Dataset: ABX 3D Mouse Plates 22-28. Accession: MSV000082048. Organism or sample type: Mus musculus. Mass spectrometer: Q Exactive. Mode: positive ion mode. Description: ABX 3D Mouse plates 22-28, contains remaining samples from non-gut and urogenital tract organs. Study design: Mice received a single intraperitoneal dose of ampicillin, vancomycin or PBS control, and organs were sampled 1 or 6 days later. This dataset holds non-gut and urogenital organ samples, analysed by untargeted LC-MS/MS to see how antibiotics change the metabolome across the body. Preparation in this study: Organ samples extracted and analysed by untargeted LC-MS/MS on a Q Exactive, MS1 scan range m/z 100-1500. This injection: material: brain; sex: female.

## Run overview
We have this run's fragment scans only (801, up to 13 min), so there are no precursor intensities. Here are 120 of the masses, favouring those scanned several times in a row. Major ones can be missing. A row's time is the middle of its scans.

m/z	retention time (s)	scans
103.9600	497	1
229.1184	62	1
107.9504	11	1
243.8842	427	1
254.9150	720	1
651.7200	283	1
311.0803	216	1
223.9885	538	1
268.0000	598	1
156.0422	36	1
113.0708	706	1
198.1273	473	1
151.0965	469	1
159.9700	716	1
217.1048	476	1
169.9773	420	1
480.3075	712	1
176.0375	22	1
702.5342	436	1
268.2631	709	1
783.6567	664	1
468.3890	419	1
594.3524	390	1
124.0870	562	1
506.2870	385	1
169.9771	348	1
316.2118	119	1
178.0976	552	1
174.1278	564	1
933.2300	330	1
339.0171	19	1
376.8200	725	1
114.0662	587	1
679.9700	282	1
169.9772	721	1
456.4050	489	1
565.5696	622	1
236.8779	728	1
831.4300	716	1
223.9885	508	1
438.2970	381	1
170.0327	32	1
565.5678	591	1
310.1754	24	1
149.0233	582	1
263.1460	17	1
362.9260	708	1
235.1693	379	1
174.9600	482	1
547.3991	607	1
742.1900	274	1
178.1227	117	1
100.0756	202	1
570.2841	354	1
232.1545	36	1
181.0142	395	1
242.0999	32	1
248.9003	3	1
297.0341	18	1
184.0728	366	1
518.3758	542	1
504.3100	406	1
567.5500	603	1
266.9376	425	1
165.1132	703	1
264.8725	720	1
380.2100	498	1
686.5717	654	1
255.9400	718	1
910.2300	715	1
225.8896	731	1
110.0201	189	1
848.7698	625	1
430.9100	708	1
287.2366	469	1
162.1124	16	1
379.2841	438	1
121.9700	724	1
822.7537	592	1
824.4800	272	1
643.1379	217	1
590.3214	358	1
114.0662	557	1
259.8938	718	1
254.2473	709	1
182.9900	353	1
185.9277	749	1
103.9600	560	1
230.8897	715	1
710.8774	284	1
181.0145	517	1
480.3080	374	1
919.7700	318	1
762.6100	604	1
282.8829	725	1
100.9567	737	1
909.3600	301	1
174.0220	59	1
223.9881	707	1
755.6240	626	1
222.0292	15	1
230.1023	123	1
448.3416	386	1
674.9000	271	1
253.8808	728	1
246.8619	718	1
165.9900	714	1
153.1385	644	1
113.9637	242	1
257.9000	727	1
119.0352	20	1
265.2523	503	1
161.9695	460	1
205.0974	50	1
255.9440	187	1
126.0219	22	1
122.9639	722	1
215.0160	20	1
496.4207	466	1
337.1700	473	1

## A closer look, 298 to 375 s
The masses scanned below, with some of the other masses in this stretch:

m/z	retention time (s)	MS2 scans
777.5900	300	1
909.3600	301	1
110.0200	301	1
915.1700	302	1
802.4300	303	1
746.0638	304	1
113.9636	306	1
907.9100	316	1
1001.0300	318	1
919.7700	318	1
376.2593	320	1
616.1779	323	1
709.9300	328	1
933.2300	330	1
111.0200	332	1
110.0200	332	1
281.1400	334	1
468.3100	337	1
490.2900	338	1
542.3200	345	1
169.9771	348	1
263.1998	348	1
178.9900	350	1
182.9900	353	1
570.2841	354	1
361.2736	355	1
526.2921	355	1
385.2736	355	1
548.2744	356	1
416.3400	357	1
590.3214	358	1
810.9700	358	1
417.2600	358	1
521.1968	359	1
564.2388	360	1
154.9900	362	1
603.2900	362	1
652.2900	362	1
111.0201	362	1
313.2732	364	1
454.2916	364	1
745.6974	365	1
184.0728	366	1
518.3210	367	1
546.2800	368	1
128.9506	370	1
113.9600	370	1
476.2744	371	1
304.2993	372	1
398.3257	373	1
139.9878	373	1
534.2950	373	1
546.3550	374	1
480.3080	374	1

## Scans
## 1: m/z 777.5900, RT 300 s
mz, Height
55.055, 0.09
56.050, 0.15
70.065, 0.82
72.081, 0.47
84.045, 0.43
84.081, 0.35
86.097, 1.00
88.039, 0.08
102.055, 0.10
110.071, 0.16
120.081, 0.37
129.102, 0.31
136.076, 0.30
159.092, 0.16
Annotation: Fragments with one fitting formula: 159.092 C10H11N2+, 136.076 C8H10NO+, 129.102 C6H13N2O+, 120.081 C8H10N+, 110.071 C5H8N3+, 102.055 C4H8NO2+, 88.039 C3H6NO2+, 86.097 C5H12N+, 84.081 C5H10N+, 84.045 C4H6NO+, 72.081 C4H10N+, 70.065 C4H8N+, 56.050 C3H6N+, 55.055 C4H7+. Commonly read as 159.092 (tryptophan immonium), 136.076 (tyrosine immonium), 120.081 (phenylalanine immonium), though other structures fit. Formula: undetermined. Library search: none.

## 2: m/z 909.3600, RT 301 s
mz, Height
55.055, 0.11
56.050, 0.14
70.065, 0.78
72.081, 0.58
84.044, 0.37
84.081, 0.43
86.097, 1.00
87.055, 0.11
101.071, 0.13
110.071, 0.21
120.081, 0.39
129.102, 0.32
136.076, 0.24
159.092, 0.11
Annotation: Fragments with one fitting formula: 159.092 C10H11N2+, 136.076 C8H10NO+, 129.102 C6H13N2O+, 120.081 C8H10N+, 110.071 C5H8N3+, 101.071 C4H9N2O+, 87.055 C3H7N2O+, 86.097 C5H12N+, 84.081 C5H10N+, 84.044 C4H6NO+, 72.081 C4H10N+, 70.065 C4H8N+, 56.050 C3H6N+, 55.055 C4H7+. Commonly read as 136.076 (tyrosine immonium), 120.081 (phenylalanine immonium), 110.071 (histidine immonium), though other structures fit. Formula: undetermined. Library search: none.

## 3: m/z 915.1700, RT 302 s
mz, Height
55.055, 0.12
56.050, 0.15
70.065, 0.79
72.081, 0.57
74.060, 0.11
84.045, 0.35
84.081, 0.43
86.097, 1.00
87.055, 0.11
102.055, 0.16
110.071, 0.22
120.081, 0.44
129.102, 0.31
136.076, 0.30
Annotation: Fragments with one fitting formula: 136.076 C8H10NO+, 129.102 C6H13N2O+, 120.081 C8H10N+, 110.071 C5H8N3+, 102.055 C4H8NO2+, 87.055 C3H7N2O+, 86.097 C5H12N+, 84.081 C5H10N+, 84.045 C4H6NO+, 74.060 C3H8NO+, 72.081 C4H10N+, 70.065 C4H8N+, 55.055 C4H7+. Commonly read as 136.076 (tyrosine immonium), 120.081 (phenylalanine immonium), 110.071 (histidine immonium), though other structures fit. Formula: undetermined. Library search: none.

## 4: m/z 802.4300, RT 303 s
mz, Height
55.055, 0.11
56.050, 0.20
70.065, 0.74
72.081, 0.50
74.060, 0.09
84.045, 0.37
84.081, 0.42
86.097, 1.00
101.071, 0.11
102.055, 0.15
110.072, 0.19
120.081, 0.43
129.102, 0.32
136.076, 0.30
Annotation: Fragments with one fitting formula: 136.076 C8H10NO+, 129.102 C6H13N2O+, 120.081 C8H10N+, 110.072 C5H8N3+, 102.055 C4H8NO2+, 101.071 C4H9N2O+, 86.097 C5H12N+, 84.081 C5H10N+, 84.045 C4H6NO+, 74.060 C3H8NO+, 72.081 C4H10N+, 70.065 C4H8N+, 56.050 C3H6N+, 55.055 C4H7+. Commonly read as 136.076 (tyrosine immonium), 120.081 (phenylalanine immonium), 110.072 (histidine immonium), though other structures fit. Formula: undetermined. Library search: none.

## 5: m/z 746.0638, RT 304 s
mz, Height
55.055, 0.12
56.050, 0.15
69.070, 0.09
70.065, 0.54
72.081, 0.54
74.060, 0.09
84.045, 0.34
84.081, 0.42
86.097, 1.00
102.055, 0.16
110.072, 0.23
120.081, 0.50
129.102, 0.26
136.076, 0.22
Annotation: Fragments with one fitting formula: 136.076 C8H10NO+, 129.102 C6H13N2O+, 120.081 C8H10N+, 110.072 C5H8N3+, 102.055 C4H8NO2+, 86.097 C5H12N+, 84.081 C5H10N+, 84.045 C4H6NO+, 74.060 C3H8NO+, 72.081 C4H10N+, 70.065 C4H8N+, 69.070 C5H9+, 56.050 C3H6N+, 55.055 C4H7+. Commonly read as 136.076 (tyrosine immonium), 120.081 (phenylalanine immonium), 110.072 (histidine immonium), though other structures fit. Formula: undetermined. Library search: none.

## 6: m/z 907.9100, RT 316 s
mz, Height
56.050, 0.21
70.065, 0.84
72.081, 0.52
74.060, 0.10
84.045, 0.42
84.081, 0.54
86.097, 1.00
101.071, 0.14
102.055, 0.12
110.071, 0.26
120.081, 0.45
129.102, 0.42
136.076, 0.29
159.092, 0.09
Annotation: Fragments with one fitting formula: 159.092 C10H11N2+, 136.076 C8H10NO+, 129.102 C6H13N2O+, 120.081 C8H10N+, 110.071 C5H8N3+, 102.055 C4H8NO2+, 101.071 C4H9N2O+, 86.097 C5H12N+, 84.081 C5H10N+, 84.045 C4H6NO+, 74.060 C3H8NO+, 72.081 C4H10N+, 70.065 C4H8N+, 56.050 C3H6N+. Commonly read as 136.076 (tyrosine immonium), 120.081 (phenylalanine immonium), 110.071 (histidine immonium), though other structures fit. Formula: undetermined. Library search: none.

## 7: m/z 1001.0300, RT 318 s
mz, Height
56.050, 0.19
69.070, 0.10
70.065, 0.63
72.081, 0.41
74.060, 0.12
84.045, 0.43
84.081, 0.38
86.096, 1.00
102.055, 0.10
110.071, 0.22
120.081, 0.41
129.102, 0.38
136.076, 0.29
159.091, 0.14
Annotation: Fragments with one fitting formula: 159.091 C10H11N2+, 136.076 C8H10NO+, 129.102 C6H13N2O+, 120.081 C8H10N+, 110.071 C5H8N3+, 102.055 C4H8NO2+, 86.096 C5H12N+, 84.081 C5H10N+, 84.045 C4H6NO+, 74.060 C3H8NO+, 72.081 C4H10N+, 70.065 C4H8N+, 69.070 C5H9+, 56.050 C3H6N+. Commonly read as 136.076 (tyrosine immonium), 120.081 (phenylalanine immonium), 110.071 (histidine immonium), though other structures fit. Formula: undetermined. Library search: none.

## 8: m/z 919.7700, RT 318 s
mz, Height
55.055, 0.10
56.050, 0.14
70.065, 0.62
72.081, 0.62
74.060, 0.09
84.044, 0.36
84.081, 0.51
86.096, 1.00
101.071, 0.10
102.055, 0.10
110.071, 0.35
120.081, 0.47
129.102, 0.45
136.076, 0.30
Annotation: Fragments with one fitting formula: 136.076 C8H10NO+, 129.102 C6H13N2O+, 120.081 C8H10N+, 110.071 C5H8N3+, 102.055 C4H8NO2+, 101.071 C4H9N2O+, 86.096 C5H12N+, 84.081 C5H10N+, 84.044 C4H6NO+, 74.060 C3H8NO+, 72.081 C4H10N+, 70.065 C4H8N+, 56.050 C3H6N+, 55.055 C4H7+. Commonly read as 136.076 (tyrosine immonium), 120.081 (phenylalanine immonium), 110.071 (histidine immonium), though other structures fit. Formula: undetermined. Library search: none.

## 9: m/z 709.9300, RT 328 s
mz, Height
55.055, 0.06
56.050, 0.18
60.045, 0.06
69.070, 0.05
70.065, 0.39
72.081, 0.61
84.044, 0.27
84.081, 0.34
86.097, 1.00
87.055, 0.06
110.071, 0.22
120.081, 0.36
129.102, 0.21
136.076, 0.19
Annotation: Fragments with one fitting formula: 136.076 C8H10NO+, 129.102 C6H13N2O+, 120.081 C8H10N+, 110.071 C5H8N3+, 87.055 C3H7N2O+, 86.097 C5H12N+, 84.081 C5H10N+, 84.044 C4H6NO+, 72.081 C4H10N+, 70.065 C4H8N+, 69.070 C5H9+, 60.045 C2H6NO+, 56.050 C3H6N+, 55.055 C4H7+. Commonly read as 136.076 (tyrosine immonium), 120.081 (phenylalanine immonium), 110.071 (histidine immonium), though other structures fit. Formula: undetermined. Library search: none.

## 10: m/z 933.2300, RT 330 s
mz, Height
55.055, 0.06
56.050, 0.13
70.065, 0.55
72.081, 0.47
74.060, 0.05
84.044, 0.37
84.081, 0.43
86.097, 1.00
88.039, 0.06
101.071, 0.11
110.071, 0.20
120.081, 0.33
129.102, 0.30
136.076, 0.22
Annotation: Fragments with one fitting formula: 136.076 C8H10NO+, 129.102 C6H13N2O+, 120.081 C8H10N+, 110.071 C5H8N3+, 101.071 C4H9N2O+, 88.039 C3H6NO2+, 86.097 C5H12N+, 84.081 C5H10N+, 84.044 C4H6NO+, 74.060 C3H8NO+, 72.081 C4H10N+, 70.065 C4H8N+, 56.050 C3H6N+, 55.055 C4H7+. Commonly read as 136.076 (tyrosine immonium), 120.081 (phenylalanine immonium), 110.071 (histidine immonium), though other structures fit. Formula: undetermined. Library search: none.

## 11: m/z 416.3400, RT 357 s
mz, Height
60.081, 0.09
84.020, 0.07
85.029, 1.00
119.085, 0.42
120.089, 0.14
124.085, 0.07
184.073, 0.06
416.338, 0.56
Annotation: Fragments with one fitting formula: 119.085 C9H11+, 85.029 C4H5O2+, 60.081 C3H10N+. Commonly read as 85.029 (the acylcarnitine marker), though other structures fit. Formula: undetermined. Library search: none.

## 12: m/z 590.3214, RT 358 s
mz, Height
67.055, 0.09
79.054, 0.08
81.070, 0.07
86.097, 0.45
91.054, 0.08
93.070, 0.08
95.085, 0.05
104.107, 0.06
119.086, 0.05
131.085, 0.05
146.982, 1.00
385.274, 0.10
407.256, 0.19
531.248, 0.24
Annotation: Tentatively the lipid LPC 22:6 (C30H50NO7P, [M+Na]+).
Peak formulas, by exact mass: m/z 67.055 C5H7+; m/z 79.054 C6H7+; m/z 81.070 C6H9+; m/z 86.097 C5H12N+; m/z 91.054 C7H7+; m/z 93.070 C7H9+; m/z 95.085 C7H11+; m/z 104.107 C5H14NO+; m/z 119.086 C9H11+; m/z 131.085 C10H11+; m/z 146.982 C2H5NaO4P+; m/z 385.274 C25H37O3+; m/z 531.248 C27H41NaO7P+ loss of C3H9N

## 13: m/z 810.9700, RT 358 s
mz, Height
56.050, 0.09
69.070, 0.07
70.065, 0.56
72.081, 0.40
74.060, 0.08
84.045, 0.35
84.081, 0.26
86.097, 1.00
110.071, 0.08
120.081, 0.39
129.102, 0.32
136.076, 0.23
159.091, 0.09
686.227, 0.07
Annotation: Fragments with one fitting formula: 159.091 C10H11N2+, 136.076 C8H10NO+, 129.102 C6H13N2O+, 120.081 C8H10N+, 110.071 C5H8N3+, 86.097 C5H12N+, 84.081 C5H10N+, 84.045 C4H6NO+, 74.060 C3H8NO+, 72.081 C4H10N+, 70.065 C4H8N+, 69.070 C5H9+, 56.050 C3H6N+. Commonly read as 136.076 (tyrosine immonium), 120.081 (phenylalanine immonium), 86.097 (leucine or isoleucine immonium), though other structures fit. Formula: undetermined. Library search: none.

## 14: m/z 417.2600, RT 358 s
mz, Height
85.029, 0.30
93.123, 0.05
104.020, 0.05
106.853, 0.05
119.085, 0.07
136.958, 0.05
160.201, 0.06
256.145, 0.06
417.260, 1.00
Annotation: Ion C23H38NaO5+, likely [M+Na]+ of C23H38O5; structure open. This scan alone may not settle the call.
Possible structures for C23H38O5 [M+Na]+ (probability): Gemeprost, CCCCC(C)(C)C(O)C=CC1C(O)CC(=O)C1CCCCC=CC(=O)OC 0.17; other 0.83
Peak formulas, by exact mass: m/z 85.029 C4H5O2+; m/z 119.085 C9H11+; m/z 417.260 C23H38NaO5+ (precursor)

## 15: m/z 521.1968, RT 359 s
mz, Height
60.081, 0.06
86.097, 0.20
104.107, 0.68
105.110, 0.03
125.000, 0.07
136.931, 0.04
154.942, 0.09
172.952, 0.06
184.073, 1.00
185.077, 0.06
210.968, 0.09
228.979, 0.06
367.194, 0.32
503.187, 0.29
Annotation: Precursor loses H2O to 503.187. Fragments with one fitting formula: 104.107 C5H14NO+, 86.097 C5H12N+, 60.081 C3H10N+. Commonly read as 104.107 (choline), though other structures fit. Formula: undetermined. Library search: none.

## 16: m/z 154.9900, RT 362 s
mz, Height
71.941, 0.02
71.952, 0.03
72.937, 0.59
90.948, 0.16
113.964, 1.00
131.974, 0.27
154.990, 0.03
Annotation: Likely inorganic or metal-containing ion.

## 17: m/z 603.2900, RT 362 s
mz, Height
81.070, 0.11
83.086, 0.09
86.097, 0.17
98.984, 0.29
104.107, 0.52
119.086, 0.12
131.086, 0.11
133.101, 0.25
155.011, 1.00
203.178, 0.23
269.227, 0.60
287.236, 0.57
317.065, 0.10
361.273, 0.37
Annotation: Fragments with one fitting formula: 133.101 C10H13+, 131.086 C10H11+, 119.086 C9H11+, 104.107 C5H14NO+, 86.097 C5H12N+, 83.086 C6H11+, 81.070 C6H9+. Commonly read as 104.107 (choline), 86.097 (leucine or isoleucine immonium), though other structures fit. Formula: undetermined. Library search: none.

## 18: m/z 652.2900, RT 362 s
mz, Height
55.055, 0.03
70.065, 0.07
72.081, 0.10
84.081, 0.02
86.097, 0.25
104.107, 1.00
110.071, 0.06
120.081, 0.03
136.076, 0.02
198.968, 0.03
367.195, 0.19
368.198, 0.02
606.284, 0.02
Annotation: Fragments with one fitting formula: 110.071 C5H8N3+, 104.107 C5H14NO+, 86.097 C5H12N+, 72.081 C4H10N+, 70.065 C4H8N+. Commonly read as 104.107 (choline), though other structures fit. Formula: undetermined. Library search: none.

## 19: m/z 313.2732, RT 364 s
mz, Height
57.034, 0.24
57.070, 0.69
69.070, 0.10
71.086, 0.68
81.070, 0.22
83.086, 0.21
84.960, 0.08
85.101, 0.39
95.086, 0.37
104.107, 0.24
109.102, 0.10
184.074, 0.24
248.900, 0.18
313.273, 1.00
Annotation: Fragments with one fitting formula: 109.102 C8H13+, 104.107 C5H14NO+, 95.086 C7H11+, 85.101 C6H13+, 83.086 C6H11+, 81.070 C6H9+, 71.086 C5H11+, 69.070 C5H9+, 57.070 C4H9+, 57.034 C3H5O+. Commonly read as 104.107 (choline), though other structures fit. Formula: undetermined. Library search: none.

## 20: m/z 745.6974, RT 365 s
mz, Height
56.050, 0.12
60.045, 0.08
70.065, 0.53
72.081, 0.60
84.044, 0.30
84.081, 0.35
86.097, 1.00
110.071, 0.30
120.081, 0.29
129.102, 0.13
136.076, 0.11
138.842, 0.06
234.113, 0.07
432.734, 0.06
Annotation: Fragments with one fitting formula: 136.076 C8H10NO+, 129.102 C6H13N2O+, 120.081 C8H10N+, 110.071 C5H8N3+, 86.097 C5H12N+, 84.081 C5H10N+, 84.044 C4H6NO+, 72.081 C4H10N+, 70.065 C4H8N+, 60.045 C2H6NO+, 56.050 C3H6N+. Commonly read as 120.081 (phenylalanine immonium), 110.071 (histidine immonium), 86.097 (leucine or isoleucine immonium), though other structures fit. Formula candidates: C51H89N2O+ 0.35. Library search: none.

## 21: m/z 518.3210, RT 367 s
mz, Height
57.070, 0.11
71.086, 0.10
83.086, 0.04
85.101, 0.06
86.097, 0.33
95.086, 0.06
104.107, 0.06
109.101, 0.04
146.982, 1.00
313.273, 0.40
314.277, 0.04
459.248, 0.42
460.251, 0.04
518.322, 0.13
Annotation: Likely the lipid LPC 16:0 (C24H50NO7P, [M+Na]+).
Peak formulas, by exact mass: m/z 57.070 C4H9+; m/z 71.086 C5H11+; m/z 83.086 C6H11+; m/z 85.101 C6H13+; m/z 86.097 C5H12N+; m/z 95.086 C7H11+; m/z 104.107 C5H14NO+; m/z 146.982 C2H5NaO4P+; m/z 313.273 C19H37O3+; m/z 459.248 C21H41NaO7P+ loss of C3H9N; m/z 518.322 C24H50NNaO7P+ (precursor)

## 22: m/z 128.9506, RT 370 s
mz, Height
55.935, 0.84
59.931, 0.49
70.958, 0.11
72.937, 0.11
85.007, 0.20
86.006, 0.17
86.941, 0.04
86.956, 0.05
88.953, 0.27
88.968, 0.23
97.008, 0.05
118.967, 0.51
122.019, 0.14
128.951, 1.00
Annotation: Likely inorganic or metal-containing ion.

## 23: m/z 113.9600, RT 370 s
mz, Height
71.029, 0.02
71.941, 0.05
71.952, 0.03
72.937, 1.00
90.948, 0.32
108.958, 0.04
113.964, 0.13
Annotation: Likely inorganic or metal-containing ion.

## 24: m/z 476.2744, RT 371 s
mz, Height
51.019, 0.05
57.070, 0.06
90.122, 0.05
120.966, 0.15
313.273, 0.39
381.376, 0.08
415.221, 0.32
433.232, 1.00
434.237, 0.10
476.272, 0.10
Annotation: Tentatively the lipid LPE 16:0 (C21H44NO7P, [M+Na]+).
Peak formulas, by exact mass: m/z 57.070 C4H9+; m/z 313.273 C19H37O3+; m/z 415.221 C19H37NaO6P+ loss of C2H7NO; m/z 433.232 C19H39NaO7P+ loss of C2H5N; m/z 476.272 C21H44NNaO7P+ (precursor)

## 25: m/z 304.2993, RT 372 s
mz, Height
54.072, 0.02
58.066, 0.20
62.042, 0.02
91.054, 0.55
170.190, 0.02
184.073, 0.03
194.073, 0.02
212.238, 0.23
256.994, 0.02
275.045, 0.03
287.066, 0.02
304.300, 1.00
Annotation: Likely Benzododecinium, CCCCCCCCCCCC[N+](C)(C)Cc1ccccc1 or a close isomer (C21H38N, [M]+). Class: Benzene and substituted derivatives.
Peak formulas, by exact mass: m/z 58.066 C3H8N+; m/z 91.054 C7H7+; m/z 170.190 C11H24N+; m/z 212.238 C14H30N+ loss of C7H8; m/z 304.300 C21H38N+ (precursor)

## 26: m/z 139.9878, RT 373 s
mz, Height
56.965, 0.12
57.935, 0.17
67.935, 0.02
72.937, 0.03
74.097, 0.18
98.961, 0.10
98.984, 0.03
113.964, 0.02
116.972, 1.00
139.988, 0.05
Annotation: Likely inorganic or metal-containing ion.

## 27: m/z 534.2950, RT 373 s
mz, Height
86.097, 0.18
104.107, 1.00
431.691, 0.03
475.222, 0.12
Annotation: Likely the lipid LPC 16:0 (C24H50NO7P, [M+K]+).
Peak formulas, by exact mass: m/z 86.097 C5H12N+; m/z 104.107 C5H14NO+; m/z 475.222 C21H41KO7P+ loss of C3H9N

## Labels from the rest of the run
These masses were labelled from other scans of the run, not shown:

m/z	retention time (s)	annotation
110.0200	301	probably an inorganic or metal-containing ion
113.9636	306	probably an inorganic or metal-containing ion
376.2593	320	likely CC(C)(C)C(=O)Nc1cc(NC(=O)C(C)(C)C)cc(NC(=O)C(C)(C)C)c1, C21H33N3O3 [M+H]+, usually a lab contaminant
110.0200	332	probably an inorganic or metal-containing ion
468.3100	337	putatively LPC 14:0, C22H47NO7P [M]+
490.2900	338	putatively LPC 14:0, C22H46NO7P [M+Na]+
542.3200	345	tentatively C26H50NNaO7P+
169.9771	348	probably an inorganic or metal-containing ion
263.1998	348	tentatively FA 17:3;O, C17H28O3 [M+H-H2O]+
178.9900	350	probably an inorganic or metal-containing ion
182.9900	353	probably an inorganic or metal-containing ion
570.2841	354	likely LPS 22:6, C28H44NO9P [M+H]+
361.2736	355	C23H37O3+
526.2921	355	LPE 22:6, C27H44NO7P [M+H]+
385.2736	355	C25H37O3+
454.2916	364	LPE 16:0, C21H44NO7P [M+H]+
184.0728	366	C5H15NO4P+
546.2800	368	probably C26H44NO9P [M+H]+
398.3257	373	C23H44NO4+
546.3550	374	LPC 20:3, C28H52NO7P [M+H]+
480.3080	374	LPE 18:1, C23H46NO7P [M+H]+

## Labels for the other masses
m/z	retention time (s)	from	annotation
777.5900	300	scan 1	unknown
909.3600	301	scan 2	unknown
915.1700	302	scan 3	unknown
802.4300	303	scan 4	unknown
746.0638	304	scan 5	unknown
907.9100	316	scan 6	unknown
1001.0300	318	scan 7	unknown
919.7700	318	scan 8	unknown
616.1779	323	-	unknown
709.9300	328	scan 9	unknown
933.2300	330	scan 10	unknown
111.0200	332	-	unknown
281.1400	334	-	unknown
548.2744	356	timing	probably [M+Na]+ of the molecule that gives 526.2921 (LPE 22:6)
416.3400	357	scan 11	unknown
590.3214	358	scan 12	tentatively LPC 22:6, C30H50NO7P [M+Na]+
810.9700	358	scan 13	unknown
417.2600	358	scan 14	probably C23H38O5 [M+Na]+
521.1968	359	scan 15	unknown
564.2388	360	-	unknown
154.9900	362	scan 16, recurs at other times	probably an inorganic or metal-containing ion (perhaps background, or a peak's tail)
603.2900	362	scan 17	unknown
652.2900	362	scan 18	unknown
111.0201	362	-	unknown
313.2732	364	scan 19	unknown
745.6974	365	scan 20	unknown
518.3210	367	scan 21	likely LPC 16:0, C24H50NO7P [M+Na]+
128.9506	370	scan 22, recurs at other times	probably an inorganic or metal-containing ion (perhaps background, or a peak's tail)
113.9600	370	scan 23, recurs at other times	probably an inorganic or metal-containing ion (perhaps background, or a peak's tail)
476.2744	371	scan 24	tentatively LPE 16:0, C21H44NO7P [M+Na]+
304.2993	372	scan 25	likely Benzododecinium or an isomer, C21H38N [M]+, usually a lab contaminant
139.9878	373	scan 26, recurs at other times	probably an inorganic or metal-containing ion (perhaps background, or a peak's tail)
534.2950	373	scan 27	likely LPC 16:0, C24H50NO7P [M+K]+

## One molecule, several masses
- At 355 s, 2 masses probably come from one molecule, LPE 22:6 (C27H44NO7P): 526.2921 [M+H]+ and 548.2744 [M+Na]+.